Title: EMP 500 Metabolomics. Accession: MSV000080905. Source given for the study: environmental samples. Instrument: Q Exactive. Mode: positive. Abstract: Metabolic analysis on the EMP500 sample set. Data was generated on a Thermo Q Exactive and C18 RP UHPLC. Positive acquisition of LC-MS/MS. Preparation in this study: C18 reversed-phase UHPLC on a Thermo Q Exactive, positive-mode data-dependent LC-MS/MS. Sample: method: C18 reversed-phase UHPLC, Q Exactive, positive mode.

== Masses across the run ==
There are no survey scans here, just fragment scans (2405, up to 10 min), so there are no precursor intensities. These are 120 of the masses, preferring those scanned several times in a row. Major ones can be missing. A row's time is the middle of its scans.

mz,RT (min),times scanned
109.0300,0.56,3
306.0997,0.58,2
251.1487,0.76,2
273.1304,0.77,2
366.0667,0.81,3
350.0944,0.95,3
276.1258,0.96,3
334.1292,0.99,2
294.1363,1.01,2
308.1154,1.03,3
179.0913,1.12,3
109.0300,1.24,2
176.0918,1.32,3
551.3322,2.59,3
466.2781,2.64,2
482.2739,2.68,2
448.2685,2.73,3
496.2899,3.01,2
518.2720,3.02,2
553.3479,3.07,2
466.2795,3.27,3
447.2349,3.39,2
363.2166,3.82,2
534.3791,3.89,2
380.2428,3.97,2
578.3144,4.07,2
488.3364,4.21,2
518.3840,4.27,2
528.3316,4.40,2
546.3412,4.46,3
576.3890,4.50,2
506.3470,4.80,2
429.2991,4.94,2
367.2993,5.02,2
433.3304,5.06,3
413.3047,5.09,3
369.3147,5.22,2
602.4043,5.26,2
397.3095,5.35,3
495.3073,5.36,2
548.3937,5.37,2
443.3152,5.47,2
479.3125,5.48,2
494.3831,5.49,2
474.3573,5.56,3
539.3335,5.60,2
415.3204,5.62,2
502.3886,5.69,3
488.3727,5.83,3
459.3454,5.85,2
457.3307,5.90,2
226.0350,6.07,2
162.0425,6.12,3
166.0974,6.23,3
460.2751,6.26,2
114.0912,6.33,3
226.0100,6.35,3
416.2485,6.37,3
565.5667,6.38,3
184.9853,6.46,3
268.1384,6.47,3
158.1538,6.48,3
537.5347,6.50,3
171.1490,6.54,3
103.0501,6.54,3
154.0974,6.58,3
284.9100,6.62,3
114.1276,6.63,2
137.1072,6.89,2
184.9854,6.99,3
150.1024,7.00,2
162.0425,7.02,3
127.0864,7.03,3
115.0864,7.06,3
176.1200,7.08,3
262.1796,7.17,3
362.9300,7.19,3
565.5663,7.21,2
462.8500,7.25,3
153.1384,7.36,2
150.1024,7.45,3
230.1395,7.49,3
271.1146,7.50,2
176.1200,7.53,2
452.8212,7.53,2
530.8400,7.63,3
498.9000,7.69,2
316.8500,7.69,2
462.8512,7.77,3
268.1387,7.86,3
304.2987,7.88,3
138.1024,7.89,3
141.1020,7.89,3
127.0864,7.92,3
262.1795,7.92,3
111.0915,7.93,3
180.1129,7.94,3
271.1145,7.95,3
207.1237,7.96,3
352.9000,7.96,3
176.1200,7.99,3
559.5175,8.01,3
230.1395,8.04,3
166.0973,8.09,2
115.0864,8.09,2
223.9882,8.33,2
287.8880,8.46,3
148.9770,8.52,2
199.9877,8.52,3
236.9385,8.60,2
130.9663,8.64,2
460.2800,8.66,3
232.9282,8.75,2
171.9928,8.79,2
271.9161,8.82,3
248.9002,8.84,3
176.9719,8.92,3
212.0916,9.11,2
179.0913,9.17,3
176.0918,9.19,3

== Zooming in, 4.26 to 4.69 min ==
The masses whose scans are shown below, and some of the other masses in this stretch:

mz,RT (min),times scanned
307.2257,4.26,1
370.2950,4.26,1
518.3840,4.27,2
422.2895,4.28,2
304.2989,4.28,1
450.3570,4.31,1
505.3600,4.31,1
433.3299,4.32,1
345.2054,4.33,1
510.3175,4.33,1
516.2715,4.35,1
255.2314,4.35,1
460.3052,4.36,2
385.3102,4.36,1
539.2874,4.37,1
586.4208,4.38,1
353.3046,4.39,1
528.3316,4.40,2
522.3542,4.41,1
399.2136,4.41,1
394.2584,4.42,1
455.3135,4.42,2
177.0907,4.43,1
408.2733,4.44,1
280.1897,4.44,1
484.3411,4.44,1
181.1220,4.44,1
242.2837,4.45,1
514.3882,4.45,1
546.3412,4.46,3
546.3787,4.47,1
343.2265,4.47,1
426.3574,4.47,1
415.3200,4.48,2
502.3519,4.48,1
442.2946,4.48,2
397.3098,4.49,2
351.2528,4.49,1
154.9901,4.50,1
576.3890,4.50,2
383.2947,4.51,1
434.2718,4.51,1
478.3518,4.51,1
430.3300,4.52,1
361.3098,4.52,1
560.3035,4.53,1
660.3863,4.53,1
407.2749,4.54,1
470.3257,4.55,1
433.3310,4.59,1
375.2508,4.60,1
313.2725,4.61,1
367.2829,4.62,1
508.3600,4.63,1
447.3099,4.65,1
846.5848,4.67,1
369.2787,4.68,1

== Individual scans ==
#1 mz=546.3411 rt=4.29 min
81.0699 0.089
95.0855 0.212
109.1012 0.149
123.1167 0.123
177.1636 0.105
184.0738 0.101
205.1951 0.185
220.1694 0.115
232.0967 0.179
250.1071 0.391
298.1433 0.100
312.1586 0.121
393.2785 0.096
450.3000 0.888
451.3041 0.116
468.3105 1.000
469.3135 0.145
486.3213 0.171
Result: Neutral losses: C2H4O2 to 486.3213. C31H48NO7+; most likely C31H47NO7 as [M+H]+. No structure assigned. This scan alone may not settle the call.

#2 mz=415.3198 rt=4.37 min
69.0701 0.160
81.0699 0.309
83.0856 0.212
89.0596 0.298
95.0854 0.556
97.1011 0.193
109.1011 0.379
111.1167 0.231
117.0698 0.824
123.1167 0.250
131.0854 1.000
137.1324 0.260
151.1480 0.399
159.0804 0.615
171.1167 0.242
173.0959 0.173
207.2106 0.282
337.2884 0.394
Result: Ion formula C27H43O3+; adduct and structure open.

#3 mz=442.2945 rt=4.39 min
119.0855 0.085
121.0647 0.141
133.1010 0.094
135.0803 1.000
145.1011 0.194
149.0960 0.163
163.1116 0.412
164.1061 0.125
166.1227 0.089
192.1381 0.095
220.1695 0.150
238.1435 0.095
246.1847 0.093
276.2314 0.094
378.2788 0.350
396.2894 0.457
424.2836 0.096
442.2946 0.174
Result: Ion formula C27H40NO4+; adduct and structure open.

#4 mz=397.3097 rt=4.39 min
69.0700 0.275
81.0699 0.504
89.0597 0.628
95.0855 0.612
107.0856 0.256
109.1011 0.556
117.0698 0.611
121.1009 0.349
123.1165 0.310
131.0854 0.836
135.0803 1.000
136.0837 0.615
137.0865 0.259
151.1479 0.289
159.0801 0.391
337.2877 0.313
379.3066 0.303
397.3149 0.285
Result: Neutral losses: C2H4O2 to 337.2877. Ion formula probably C27H41O2+.
Structure candidates, most likely first:
- Calcitetrol, C=C1C(=CC=C2CCCC3(C)C2CCC3C(C)CCC(O)C(C)(C)O)CC(O)CC1O as [M+H-2H2O]+ 0.10
- phyllofenone B, CCC1(C)CCCC2(C)C1CCC1(C)C2CC(O)C2(C)C3C=CC(=O)C3=CCC12 as [M+H]+ 0.05
- none of these 0.85

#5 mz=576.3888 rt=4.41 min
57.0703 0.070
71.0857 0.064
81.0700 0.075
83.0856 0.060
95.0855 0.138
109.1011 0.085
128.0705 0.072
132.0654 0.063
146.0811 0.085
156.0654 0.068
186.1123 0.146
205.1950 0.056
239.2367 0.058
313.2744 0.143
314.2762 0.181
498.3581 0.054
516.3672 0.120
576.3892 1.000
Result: Neutral losses: C2H4O2 to 516.3672. Ion formula probably C33H54NO7+. This scan alone may not settle the call.

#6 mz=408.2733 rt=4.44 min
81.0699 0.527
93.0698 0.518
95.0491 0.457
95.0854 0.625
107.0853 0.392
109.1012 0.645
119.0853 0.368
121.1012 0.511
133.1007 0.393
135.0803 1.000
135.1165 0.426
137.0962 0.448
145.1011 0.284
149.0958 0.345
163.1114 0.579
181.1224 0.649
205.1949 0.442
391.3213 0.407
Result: Neutral losses: C8H13NO5 to 205.1949. Ion formula probably C23H38NO5+.

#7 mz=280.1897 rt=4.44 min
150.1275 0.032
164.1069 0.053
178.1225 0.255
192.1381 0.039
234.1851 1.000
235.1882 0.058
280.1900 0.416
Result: Ion formula C16H26NO3+; adduct and structure open. Likely class: Carboxylic acids and derivatives.

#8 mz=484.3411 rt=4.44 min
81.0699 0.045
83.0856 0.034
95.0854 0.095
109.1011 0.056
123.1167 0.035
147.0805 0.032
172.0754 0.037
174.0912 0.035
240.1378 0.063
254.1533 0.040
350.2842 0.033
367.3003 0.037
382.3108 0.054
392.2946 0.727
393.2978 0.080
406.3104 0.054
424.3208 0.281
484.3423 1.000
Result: C30H46NO4+; most likely C30H45NO4 as [M+H]+. No structure assigned.

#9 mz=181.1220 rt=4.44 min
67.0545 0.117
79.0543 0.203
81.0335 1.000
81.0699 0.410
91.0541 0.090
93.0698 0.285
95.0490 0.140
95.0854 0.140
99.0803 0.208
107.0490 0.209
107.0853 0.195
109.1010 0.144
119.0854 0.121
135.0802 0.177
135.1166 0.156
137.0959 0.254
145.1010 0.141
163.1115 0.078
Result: Ion formula C11H17O2+; adduct and structure open.

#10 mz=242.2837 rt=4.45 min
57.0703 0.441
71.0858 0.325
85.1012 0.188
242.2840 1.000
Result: Ion formula C16H36N+; adduct and structure open. Likely class: Organonitrogen compounds.

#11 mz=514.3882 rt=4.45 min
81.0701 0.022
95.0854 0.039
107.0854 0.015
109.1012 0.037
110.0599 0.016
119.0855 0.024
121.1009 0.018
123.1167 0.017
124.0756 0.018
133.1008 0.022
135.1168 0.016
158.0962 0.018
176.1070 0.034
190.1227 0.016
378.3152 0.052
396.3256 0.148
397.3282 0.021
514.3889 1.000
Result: Small ions: 133.1008 C10H13+, 119.0855 C9H11+, 109.1012 C8H13+, 95.0854 C7H11+, 81.0701 C6H9+. Tentative formulas, best first: C32H52NO4+, score 0.90.

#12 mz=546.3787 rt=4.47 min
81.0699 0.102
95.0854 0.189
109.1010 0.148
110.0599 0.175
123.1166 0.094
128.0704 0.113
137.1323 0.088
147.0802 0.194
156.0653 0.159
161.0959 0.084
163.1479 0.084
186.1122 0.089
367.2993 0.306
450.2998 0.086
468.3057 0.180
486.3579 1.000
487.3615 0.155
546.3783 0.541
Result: Neutral losses: C2H4O2 to 486.3579. Ion formula probably C32H52NO6+.

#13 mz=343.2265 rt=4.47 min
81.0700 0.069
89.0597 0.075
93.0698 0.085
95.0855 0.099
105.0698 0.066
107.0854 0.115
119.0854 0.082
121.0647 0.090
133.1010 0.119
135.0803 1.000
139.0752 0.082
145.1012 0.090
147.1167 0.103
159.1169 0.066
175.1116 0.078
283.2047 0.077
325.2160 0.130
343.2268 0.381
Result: Ion formula C22H31O3+; adduct and structure open.

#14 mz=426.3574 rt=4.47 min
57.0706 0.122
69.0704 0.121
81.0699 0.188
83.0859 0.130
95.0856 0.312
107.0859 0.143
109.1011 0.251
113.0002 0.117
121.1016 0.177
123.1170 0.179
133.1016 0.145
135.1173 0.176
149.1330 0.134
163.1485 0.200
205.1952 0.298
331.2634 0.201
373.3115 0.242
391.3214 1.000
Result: C25H48NO4+; most likely C25H44O4 as [M+NH4]+. No structure assigned.

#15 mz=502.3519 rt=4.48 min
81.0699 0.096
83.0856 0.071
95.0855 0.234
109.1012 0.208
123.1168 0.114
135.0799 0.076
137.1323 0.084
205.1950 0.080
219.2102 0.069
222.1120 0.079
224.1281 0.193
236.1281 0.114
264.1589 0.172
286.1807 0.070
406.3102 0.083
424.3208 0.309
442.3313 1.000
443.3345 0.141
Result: C30H48NO5+; most likely C30H47NO5 as [M+H]+. No structure assigned.

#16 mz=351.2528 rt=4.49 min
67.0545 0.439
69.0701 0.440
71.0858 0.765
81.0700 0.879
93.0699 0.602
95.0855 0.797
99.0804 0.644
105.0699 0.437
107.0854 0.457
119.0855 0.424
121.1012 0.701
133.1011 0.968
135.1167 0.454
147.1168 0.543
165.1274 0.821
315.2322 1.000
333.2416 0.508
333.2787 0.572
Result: Level 3: related to the [M+H]+ ion of Oxandrolone, CC12COC(=O)CC1CCC1C2CCC2(C)C1CCC2(C)O, with +C2H4O (+44.0262 Da). 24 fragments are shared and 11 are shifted. Formula C21H34O4, [M+H]+. Treat the relationship as a lead only.

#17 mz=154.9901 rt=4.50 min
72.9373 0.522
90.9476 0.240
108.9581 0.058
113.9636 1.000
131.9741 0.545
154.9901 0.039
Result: Likely inorganic or metal-containing ion.

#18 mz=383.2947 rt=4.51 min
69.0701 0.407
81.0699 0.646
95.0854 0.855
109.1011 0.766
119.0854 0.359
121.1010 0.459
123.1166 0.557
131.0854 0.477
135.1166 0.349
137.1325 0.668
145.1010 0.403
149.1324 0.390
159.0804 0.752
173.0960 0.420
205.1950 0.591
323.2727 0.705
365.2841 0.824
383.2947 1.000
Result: Ion formula C26H39O2+; adduct and structure open.

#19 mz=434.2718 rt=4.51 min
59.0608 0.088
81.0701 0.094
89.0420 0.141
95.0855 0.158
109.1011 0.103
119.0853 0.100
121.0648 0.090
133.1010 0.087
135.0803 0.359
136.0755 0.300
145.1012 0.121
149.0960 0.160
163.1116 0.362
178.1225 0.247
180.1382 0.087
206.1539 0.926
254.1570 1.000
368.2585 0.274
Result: C25H40NO3S+; most likely C25H39NO3S as [M+H]+. No structure assigned.

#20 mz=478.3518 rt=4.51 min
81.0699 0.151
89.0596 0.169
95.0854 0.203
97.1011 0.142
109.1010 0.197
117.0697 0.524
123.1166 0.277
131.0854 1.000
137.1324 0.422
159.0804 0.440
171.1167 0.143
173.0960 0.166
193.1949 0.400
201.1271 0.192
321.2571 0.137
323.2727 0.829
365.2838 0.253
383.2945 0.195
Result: C28H48NO5+; most likely C28H44O5 as [M+NH4]+. No structure assigned.

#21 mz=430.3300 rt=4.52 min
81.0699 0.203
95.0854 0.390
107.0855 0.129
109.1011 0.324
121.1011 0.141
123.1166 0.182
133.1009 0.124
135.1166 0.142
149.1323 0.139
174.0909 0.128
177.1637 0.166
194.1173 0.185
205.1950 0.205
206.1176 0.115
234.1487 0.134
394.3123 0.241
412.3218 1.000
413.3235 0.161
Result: Ion formula probably C27H44NO3+.

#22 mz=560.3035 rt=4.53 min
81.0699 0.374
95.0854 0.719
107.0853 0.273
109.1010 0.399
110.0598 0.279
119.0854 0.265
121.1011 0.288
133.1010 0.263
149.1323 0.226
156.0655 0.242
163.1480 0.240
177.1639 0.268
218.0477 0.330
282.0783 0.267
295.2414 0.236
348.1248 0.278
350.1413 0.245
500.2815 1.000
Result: Neutral losses: C2H4O2 to 500.2815. Ion formula probably C31H46NO6S+.

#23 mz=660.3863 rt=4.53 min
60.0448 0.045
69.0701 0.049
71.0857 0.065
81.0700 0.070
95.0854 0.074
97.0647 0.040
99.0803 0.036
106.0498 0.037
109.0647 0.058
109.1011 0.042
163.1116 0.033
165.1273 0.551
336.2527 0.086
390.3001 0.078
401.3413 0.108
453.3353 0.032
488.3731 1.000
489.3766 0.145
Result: C33H59NO10P+; most likely C33H58NO10P as [M+H]+. No structure assigned.

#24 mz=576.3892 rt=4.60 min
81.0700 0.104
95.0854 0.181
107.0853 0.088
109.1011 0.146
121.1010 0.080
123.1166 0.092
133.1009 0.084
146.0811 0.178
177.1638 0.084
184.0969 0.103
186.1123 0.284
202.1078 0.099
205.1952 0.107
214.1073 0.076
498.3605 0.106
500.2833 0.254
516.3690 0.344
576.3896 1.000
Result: Neutral losses: C2H4O2 to 516.3690. Ion formula probably C33H54NO7+.

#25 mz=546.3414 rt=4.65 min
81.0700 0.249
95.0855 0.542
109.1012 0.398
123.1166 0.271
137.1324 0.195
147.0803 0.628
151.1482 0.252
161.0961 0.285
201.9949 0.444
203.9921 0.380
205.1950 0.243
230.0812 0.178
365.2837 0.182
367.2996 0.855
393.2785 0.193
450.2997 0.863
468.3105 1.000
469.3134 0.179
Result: C31H48NO7+; most likely C31H47NO7 as [M+H]+. No structure assigned.

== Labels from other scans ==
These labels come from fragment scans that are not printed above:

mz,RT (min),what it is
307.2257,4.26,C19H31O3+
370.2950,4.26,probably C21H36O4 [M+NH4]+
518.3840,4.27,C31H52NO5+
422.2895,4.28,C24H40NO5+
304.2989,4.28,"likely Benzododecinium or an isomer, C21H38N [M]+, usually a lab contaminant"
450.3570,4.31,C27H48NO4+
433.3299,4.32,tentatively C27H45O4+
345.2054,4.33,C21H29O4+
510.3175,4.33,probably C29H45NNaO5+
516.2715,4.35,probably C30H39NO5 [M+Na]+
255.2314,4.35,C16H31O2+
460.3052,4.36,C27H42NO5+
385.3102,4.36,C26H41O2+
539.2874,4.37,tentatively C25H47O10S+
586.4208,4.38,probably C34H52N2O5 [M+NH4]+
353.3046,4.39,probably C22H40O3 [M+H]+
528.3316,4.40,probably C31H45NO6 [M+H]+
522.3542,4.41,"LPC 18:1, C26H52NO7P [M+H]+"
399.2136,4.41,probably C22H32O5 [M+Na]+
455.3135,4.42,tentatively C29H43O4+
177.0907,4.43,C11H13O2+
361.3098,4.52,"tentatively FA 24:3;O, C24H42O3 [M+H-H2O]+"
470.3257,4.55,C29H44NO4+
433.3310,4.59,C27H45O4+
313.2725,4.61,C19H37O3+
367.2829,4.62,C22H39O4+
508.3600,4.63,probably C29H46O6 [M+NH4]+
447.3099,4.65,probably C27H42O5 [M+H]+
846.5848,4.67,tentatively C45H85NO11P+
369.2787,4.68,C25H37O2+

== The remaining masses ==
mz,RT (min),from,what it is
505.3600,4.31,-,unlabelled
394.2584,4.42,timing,probably [M+NH4]+ of the molecule that gives 399.2136 (C22H32O5)
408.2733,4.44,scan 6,tentatively C23H38NO5+
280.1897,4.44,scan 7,C16H26NO3+
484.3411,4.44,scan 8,probably C30H45NO4 [M+H]+
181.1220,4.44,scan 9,C11H17O2+
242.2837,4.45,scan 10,C16H36N+
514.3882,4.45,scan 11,unlabelled
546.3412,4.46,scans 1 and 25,probably C31H47NO7 [M+H]+
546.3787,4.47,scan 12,tentatively C32H52NO6+
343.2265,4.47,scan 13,C22H31O3+
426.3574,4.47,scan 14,probably C25H44O4 [M+NH4]+
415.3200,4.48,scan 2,C27H43O3+
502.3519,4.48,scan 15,probably C30H47NO5 [M+H]+
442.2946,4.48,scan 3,C27H40NO4+
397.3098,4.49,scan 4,tentatively C27H41O2+
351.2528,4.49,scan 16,probably C21H34O4 [M+H]+
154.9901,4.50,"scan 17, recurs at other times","probably an inorganic or metal-containing ion (perhaps background, or a peak's tail)"
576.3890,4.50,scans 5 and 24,tentatively C33H54NO7+
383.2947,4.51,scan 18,C26H39O2+
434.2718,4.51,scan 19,probably C25H39NO3S [M+H]+
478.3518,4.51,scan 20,probably C28H44O5 [M+NH4]+
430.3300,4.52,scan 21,tentatively C27H44NO3+
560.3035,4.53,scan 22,tentatively C31H46NO6S+
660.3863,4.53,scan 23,probably C33H58NO10P [M+H]+
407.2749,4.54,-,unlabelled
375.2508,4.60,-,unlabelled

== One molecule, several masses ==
- At 4.41 min, 2 masses probably come from one molecule, C22H32O5: 399.2136 [M+Na]+ and 394.2584 [M+NH4]+.